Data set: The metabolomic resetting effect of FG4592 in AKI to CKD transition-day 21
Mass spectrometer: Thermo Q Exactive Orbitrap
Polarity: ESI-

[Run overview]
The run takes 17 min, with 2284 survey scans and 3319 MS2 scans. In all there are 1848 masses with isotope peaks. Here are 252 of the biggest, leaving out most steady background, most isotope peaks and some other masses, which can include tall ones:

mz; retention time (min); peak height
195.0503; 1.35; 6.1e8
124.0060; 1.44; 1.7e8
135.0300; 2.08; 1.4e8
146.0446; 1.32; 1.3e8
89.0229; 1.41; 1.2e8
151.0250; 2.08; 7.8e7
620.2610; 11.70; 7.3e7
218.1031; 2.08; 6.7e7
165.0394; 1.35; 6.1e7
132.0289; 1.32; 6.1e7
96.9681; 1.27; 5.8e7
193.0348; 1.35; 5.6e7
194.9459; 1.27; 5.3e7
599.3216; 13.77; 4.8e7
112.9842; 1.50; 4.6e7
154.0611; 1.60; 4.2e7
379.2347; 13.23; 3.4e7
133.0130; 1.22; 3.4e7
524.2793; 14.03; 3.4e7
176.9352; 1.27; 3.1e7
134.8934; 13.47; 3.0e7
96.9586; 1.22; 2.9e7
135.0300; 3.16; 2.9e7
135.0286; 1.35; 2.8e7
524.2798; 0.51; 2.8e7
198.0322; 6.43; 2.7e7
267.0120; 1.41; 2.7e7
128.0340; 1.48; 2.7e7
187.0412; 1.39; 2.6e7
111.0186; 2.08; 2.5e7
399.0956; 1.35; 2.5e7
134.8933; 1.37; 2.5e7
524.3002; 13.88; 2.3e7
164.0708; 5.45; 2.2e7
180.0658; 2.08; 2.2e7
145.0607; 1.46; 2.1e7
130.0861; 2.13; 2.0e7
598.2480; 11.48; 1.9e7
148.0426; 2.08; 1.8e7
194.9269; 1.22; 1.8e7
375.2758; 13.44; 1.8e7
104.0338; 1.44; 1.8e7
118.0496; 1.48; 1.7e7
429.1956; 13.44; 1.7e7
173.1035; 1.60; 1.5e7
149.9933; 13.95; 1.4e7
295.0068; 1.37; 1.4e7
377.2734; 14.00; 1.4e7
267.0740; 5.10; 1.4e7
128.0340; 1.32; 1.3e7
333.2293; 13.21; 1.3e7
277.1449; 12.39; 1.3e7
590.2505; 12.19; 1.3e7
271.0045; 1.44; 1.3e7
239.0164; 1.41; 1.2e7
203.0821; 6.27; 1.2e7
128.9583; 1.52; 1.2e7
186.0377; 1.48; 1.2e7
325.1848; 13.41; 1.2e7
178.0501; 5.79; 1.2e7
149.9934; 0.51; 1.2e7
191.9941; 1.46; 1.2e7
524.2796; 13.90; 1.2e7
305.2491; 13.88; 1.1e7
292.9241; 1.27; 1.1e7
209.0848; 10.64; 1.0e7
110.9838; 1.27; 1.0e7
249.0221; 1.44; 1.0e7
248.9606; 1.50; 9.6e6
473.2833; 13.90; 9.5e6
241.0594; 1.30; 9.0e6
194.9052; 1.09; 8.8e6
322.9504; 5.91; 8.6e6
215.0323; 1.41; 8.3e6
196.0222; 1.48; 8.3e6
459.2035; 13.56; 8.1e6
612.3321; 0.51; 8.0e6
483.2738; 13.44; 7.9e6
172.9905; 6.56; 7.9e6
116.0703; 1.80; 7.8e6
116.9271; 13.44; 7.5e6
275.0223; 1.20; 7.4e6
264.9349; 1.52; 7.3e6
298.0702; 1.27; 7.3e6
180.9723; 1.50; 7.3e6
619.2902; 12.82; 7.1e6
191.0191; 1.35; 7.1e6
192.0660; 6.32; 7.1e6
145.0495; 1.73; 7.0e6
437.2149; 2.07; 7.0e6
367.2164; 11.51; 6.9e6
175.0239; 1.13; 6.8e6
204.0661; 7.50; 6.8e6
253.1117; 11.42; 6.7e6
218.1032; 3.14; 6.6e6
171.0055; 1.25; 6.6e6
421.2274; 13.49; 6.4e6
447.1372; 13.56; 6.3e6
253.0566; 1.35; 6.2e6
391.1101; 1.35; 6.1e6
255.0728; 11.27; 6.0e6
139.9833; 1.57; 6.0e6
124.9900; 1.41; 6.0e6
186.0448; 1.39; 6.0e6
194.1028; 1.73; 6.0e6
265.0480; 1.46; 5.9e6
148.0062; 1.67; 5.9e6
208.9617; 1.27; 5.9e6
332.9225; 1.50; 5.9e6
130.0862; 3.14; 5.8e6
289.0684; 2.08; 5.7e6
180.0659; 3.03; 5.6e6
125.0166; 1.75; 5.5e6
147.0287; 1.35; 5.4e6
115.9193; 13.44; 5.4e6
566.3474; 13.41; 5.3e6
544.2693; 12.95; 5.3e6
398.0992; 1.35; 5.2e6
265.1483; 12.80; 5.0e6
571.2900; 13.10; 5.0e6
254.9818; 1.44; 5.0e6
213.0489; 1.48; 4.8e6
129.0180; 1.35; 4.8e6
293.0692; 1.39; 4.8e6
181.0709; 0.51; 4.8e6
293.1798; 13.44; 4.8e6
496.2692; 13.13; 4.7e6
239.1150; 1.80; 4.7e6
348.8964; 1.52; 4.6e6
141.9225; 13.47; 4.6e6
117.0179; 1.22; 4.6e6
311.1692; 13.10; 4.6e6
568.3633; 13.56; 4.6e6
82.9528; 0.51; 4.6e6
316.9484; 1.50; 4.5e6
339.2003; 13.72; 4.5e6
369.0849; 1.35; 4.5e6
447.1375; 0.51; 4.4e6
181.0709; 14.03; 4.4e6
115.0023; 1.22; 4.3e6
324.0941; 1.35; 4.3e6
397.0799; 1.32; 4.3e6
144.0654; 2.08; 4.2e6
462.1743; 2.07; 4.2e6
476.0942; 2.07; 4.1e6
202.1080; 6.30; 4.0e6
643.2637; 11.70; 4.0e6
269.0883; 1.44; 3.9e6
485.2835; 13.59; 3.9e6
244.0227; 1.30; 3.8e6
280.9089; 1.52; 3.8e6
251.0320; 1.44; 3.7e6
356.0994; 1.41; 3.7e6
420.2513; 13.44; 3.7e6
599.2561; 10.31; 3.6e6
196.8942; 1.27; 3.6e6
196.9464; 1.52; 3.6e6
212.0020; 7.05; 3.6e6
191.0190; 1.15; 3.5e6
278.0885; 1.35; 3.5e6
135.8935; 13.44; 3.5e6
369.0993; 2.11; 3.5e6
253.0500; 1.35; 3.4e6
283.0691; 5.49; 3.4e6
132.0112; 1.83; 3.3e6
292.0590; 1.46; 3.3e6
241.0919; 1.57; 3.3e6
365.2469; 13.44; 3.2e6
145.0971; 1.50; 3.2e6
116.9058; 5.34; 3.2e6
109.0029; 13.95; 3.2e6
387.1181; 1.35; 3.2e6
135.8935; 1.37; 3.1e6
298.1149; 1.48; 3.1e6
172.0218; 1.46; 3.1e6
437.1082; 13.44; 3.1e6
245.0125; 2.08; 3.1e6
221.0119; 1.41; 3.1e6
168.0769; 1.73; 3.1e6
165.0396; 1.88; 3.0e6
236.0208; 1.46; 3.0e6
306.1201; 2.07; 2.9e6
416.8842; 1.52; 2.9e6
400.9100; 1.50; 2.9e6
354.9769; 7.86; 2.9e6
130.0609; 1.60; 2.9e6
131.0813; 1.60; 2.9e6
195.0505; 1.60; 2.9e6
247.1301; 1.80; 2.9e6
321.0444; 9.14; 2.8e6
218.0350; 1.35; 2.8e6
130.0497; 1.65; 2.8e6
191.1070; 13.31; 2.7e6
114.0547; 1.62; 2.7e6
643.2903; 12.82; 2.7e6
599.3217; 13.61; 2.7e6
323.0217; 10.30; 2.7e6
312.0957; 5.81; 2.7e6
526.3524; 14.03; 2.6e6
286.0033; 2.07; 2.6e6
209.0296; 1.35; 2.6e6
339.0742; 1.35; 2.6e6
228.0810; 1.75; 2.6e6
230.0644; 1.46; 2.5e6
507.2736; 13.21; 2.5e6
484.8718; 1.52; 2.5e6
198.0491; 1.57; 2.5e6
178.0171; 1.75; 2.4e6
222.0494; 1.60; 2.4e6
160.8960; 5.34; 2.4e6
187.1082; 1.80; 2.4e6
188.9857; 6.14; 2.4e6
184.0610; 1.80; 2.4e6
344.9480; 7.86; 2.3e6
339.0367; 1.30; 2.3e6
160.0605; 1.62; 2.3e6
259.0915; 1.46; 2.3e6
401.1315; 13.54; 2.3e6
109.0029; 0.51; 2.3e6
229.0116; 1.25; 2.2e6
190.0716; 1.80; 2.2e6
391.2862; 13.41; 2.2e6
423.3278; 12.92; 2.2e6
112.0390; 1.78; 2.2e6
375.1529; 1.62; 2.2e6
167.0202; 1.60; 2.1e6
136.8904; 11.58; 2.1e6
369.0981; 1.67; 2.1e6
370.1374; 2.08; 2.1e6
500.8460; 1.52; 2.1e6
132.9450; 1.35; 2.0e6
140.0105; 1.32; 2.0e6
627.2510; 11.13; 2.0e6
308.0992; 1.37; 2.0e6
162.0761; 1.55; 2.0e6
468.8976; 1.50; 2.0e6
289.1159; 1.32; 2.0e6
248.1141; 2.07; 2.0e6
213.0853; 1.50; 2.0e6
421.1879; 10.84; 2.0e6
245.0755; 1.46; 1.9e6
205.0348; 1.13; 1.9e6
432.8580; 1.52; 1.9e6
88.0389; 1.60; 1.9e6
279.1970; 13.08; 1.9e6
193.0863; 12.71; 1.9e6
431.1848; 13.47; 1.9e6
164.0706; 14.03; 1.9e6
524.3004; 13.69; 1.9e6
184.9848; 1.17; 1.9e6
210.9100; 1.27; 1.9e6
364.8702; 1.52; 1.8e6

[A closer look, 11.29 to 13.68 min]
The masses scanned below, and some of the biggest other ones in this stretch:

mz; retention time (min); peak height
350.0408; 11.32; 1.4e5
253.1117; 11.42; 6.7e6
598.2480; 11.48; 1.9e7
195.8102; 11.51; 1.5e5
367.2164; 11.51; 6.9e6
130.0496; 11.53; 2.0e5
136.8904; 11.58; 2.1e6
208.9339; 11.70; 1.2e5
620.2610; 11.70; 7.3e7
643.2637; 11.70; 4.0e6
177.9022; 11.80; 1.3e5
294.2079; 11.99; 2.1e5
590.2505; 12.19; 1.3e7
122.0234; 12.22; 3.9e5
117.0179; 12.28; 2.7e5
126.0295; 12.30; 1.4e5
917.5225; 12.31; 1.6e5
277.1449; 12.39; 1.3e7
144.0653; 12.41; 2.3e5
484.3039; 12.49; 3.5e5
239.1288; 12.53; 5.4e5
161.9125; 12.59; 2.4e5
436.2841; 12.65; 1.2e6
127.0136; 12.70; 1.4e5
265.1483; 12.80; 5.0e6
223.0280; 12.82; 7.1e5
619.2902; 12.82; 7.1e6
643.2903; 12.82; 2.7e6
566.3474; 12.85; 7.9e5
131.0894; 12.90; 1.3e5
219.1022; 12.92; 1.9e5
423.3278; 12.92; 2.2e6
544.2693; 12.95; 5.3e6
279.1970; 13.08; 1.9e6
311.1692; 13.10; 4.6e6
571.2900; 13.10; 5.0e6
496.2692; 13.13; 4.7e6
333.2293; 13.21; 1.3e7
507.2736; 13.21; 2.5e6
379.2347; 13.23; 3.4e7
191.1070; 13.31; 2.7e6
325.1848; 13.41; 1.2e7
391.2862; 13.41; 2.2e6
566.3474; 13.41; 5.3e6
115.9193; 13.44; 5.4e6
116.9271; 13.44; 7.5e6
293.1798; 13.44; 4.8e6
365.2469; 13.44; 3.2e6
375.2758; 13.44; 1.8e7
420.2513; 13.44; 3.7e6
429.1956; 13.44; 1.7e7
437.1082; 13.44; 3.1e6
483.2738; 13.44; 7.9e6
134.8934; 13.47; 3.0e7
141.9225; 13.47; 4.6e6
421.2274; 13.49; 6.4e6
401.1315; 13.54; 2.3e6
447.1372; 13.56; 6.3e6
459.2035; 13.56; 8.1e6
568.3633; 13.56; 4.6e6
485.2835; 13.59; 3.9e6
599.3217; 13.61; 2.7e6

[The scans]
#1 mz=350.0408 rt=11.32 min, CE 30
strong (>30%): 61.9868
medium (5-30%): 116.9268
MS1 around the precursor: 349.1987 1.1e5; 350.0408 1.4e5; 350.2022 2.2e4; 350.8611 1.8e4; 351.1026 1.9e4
Likely inorganic or metal-containing ion. Confidence 0.65.

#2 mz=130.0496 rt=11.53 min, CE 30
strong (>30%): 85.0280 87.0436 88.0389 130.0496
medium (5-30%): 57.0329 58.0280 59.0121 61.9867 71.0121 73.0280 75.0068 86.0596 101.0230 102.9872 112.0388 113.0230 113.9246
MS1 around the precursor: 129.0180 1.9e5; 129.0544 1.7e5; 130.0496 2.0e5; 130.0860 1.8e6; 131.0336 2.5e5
Likely formula C5H9NO3 ([M-H]-, ion C5H8NO3-). Confidence 0.90. The spectrum may be mixed.
Assigned peaks:
- 57.0329: C3H5O- (C2H3NO2 lost)
- 58.0280: C2H4NO- (C3H4O2 lost)
- 59.0121: C2H3O2- (C3H5NO lost)
- 71.0121: C3H3O2- (C2H5NO lost)
- 73.0280: C3H5O2- (C2H3NO lost)
- 75.0068: C2H3O3- (C3H5N lost)
- 85.0280: C4H5O2- (CH3NO lost)
- 86.0596: C4H8NO- (CO2 lost)
- 87.0436: C4H7O2- (HNCO lost)
- 88.0389: C3H6NO2- (C2H2O lost)
- 101.0230: C4H5O3- (CH3N lost)
- 112.0388: C5H6NO2- (H2O lost)
- 113.0230: C5H5O3- (NH3 lost)
- 130.0496: C5H8NO3- precursor

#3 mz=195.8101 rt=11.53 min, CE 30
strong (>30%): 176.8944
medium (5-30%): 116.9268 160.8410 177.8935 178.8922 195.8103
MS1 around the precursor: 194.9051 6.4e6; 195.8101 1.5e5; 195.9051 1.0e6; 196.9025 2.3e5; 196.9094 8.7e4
Likely inorganic or metal-containing ion. Confidence 0.80. The spectrum may be mixed.

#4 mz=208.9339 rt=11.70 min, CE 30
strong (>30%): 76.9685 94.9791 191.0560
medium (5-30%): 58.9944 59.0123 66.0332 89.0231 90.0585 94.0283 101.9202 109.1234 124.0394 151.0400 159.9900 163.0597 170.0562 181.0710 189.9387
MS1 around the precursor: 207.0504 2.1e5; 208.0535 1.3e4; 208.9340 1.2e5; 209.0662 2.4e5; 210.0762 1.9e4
Formula: undetermined. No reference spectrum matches. The spectrum may be mixed.

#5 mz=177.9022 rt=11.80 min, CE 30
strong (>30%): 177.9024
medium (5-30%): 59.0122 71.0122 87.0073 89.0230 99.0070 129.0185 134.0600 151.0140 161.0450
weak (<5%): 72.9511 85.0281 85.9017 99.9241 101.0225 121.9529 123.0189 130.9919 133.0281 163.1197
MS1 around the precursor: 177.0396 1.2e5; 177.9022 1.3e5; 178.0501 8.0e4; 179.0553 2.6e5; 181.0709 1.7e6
Formula: undetermined. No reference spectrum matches. The spectrum may be mixed.

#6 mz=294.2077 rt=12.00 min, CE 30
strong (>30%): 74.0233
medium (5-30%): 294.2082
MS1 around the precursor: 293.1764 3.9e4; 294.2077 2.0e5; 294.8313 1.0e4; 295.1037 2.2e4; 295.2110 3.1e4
Low-mass fragments fit 74.0233 C2H4NO2-. Possible markers: 74.0233 (glycinate). Candidate ion formulas, none certain: C17H28NO3-, score 0.83. The first would be C17H29NO3 as [M-H]-. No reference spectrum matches.

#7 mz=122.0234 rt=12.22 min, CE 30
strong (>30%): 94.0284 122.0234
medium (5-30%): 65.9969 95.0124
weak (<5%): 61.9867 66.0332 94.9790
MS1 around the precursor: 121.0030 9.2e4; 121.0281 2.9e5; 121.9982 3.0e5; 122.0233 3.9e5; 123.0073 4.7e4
Likely formula C6H5NO2 ([M-H]-, ion C6H4NO2-). Confidence 0.89.
Assigned peaks:
- 65.9969: C3NO- (C3H4O lost)
- 66.0332: C4H4N- (C2O2 lost)
- 94.0284: C5H4NO- (CO lost)
- 95.0124: C5H3O2- (HCN lost)
- 122.0234: C6H4NO2- precursor

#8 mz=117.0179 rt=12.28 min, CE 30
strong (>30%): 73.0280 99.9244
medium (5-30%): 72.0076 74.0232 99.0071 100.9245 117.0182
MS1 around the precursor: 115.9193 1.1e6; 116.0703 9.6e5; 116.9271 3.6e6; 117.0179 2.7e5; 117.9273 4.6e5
[M-H]- of C4H6O4; best candidate, uncertain: Succinic acid, O=C(O)CCC(=O)O. The spectrum may be mixed.

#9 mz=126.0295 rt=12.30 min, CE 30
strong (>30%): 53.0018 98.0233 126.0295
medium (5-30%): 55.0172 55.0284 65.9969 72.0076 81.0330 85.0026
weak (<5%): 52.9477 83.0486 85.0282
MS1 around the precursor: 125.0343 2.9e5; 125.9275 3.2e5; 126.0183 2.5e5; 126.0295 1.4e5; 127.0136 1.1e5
Likely formula C4H5N3O2 ([M-H]-, ion C4H4N3O2-). Confidence 0.72. The spectrum may be mixed.
Assigned peaks:
- 53.0018: C3HO- (CH3N3O lost)
- 55.0284: C2H3N2- (C2HNO2 lost)
- 65.9969: C3NO- (CH4N2O lost)
- 72.0076: C2H2NO2- (C2H2N2 lost)
- 85.0026: C2HN2O2- (C2H3N lost)
- 126.0295: C4H4N3O2- precursor
Structure candidates for C4H5N3O2 [M-H]-, most likely first:
- 6-Azathymine, Cc1n[nH]c(=O)[nH]c1=O: 0.21
- not listed: 0.79

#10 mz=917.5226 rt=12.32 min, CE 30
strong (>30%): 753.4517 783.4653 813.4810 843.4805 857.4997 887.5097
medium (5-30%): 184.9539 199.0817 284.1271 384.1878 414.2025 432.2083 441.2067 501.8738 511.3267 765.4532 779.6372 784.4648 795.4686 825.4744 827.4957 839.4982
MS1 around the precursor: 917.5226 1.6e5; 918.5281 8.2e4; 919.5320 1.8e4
Precursor loses CH2O to 887.5097, C2H4O2 to 857.4997. Formula: undetermined. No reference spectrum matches.

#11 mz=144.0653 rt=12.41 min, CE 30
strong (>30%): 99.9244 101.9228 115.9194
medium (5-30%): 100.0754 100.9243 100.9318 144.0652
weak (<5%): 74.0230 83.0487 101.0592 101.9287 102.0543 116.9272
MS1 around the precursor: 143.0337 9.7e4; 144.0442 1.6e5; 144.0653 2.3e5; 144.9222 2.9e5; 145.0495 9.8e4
Likely formula C6H11NO3 ([M-H]-, ion C6H10NO3-). Much of the strong signal is not assigned to this ion. The spectrum may be mixed.

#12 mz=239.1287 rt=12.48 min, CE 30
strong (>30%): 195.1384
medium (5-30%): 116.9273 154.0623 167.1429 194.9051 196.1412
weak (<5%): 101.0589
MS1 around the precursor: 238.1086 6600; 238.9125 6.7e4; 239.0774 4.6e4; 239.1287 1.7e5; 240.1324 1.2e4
Likely formula C13H20O4 ([M-H]-, ion C13H19O4-). A better scan would help confirm this. Confidence 0.92.
Assigned peaks:
- 167.1429: C11H19O- (C2O3 lost)
- 195.1384: C12H19O2- (CO2 lost)
Structure candidates for C13H20O4 [M-H]-, most likely first:
- CC(C)CC(=O)C1=C(O)C(CC(C)C)OC1=O: 0.06
- CC(C)(C)C(=O)C1(O)OC(=O)C=C1C(C)(C)C (in silico): 0.06
- not listed: 0.88

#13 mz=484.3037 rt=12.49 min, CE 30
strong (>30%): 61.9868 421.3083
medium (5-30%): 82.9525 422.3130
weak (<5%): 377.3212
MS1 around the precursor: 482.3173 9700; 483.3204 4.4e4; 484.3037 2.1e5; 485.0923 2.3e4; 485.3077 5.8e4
Candidate ion formulas, none certain: C29H42NO5-, score 0.68. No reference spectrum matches.

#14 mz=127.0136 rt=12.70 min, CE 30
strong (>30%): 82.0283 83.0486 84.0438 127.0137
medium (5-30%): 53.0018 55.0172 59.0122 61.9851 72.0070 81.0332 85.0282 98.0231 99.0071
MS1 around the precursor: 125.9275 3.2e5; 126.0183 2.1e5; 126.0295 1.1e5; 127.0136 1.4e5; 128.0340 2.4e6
Low-mass fragments fit 72.0070 C2H2NO2-, 59.0122 C2H3O2-, 55.0172 C3H3O-. Formula: undetermined. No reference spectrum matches. The spectrum may be mixed.

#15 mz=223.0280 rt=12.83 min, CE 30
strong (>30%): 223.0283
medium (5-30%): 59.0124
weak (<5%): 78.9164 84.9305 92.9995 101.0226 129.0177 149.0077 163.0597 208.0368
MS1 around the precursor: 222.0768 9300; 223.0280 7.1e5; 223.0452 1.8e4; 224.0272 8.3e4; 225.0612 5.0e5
Candidate ion formulas, none certain: C7H11O6S-, score 0.81; C8H7N4O2S-, score 0.12. The first would be C7H12O6S as [M-H]-. If C7H11O6S-: assigned ions: 163.0597 C6H11O5-, 149.0077 C4H5O6-, 129.0177 C5H5O4-, 101.0226 C4H5O3-, 92.9995 C2H5O2S-, 59.0124 C2H3O2-. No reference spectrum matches.

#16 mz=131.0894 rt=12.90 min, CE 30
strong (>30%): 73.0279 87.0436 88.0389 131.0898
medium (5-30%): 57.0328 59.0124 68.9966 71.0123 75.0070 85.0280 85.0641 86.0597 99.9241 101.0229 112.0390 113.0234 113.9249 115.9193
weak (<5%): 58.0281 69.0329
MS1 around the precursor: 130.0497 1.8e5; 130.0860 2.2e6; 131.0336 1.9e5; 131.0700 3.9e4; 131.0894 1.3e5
Formula: undetermined. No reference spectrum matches. The spectrum may be mixed.

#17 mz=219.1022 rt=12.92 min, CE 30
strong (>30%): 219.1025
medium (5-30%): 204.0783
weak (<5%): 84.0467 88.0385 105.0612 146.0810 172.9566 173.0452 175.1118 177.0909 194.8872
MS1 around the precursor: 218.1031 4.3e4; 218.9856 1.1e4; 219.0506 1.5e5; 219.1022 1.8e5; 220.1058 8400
Precursor loses C2H2O to 177.0909, CO2 to 175.1118. Formula: undetermined. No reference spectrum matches.

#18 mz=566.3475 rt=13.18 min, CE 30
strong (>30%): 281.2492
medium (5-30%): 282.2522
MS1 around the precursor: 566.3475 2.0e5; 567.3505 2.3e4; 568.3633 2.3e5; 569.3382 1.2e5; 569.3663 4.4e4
Composition C27H53NO9P-; not identified further. A better scan would help confirm this.

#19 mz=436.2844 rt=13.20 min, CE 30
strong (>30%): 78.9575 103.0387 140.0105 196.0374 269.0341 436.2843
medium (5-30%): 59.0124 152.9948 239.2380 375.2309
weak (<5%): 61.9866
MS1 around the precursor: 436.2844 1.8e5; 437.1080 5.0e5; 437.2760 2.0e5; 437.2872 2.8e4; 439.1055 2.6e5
Composition C21H43NO6P-; not identified further. A better scan would help confirm this. Confidence 0.97.
Assigned peaks:
- 59.0124: C2H3O2-
- 78.9575: O3P-
- 103.0387: C4H7O3-
- 140.0105: C2H7NO4P-
- 152.9948: C3H6O5P-
- 239.2380: C16H31O-
- 375.2309: C19H36O5P- (C2H7NO lost)

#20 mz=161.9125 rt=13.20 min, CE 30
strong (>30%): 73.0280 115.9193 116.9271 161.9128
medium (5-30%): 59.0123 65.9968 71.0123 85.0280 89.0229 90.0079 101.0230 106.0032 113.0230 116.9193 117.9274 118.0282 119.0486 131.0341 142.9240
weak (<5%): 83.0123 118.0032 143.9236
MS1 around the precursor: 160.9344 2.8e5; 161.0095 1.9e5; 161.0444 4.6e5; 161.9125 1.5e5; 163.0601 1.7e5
Formula: undetermined. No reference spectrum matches.

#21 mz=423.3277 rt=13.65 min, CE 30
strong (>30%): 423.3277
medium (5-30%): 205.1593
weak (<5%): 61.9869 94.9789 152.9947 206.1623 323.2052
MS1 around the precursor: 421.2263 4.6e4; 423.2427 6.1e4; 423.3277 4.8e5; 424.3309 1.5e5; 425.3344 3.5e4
Composition C29H43O2-; not identified further. Confidence 0.99. Likely class: Benzene and substituted derivatives.
Assigned peaks:
- 205.1593: C14H21O-

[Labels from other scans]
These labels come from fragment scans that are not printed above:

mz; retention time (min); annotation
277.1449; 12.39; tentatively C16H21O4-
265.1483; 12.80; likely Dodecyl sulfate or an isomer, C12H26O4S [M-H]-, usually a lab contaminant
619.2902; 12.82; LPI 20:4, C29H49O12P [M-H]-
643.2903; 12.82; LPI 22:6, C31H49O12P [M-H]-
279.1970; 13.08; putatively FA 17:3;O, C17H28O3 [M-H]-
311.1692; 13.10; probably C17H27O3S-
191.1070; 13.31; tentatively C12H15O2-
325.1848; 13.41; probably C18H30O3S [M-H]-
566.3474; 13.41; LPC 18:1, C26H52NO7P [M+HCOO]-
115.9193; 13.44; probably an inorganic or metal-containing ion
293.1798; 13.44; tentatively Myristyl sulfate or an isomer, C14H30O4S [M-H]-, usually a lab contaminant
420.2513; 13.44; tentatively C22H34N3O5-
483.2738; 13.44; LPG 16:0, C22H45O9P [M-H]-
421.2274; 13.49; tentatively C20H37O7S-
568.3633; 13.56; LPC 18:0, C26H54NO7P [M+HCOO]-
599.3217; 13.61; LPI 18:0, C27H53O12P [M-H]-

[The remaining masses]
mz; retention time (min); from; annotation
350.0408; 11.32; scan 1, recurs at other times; probably an inorganic or metal-containing ion (perhaps background, or a peak's tail)
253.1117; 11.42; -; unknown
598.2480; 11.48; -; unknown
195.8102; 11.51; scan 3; probably an inorganic or metal-containing ion
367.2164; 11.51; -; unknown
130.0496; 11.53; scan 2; probably C5H9NO3 [M-H]- (the spectrum may be mixed)
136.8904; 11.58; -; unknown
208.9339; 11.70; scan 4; unknown
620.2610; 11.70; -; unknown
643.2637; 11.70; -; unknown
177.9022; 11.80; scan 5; unknown
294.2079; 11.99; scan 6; unknown
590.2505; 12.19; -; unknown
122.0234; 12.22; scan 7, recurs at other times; probably C6H5NO2 [M-H]- (perhaps background, or a peak's tail)
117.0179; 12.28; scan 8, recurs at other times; tentatively Succinic acid, C4H6O4 [M-H]- (the spectrum may be mixed) (perhaps background, or a peak's tail)
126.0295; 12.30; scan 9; probably C4H5N3O2 [M-H]- (the spectrum may be mixed)
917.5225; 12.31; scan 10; unknown
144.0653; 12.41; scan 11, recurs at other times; probably C6H11NO3 [M-H]- (the spectrum may be mixed) (perhaps background, or a peak's tail)
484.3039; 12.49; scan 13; unknown
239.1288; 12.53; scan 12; probably C13H20O4 [M-H]-
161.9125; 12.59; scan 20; unknown
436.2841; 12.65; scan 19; probably C21H43NO6P-
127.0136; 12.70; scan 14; unknown
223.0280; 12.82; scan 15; unknown
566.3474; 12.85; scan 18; probably C27H53NO9P-
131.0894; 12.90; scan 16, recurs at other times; unknown (perhaps background, or a peak's tail)
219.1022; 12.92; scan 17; unknown
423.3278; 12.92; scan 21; C29H43O2-
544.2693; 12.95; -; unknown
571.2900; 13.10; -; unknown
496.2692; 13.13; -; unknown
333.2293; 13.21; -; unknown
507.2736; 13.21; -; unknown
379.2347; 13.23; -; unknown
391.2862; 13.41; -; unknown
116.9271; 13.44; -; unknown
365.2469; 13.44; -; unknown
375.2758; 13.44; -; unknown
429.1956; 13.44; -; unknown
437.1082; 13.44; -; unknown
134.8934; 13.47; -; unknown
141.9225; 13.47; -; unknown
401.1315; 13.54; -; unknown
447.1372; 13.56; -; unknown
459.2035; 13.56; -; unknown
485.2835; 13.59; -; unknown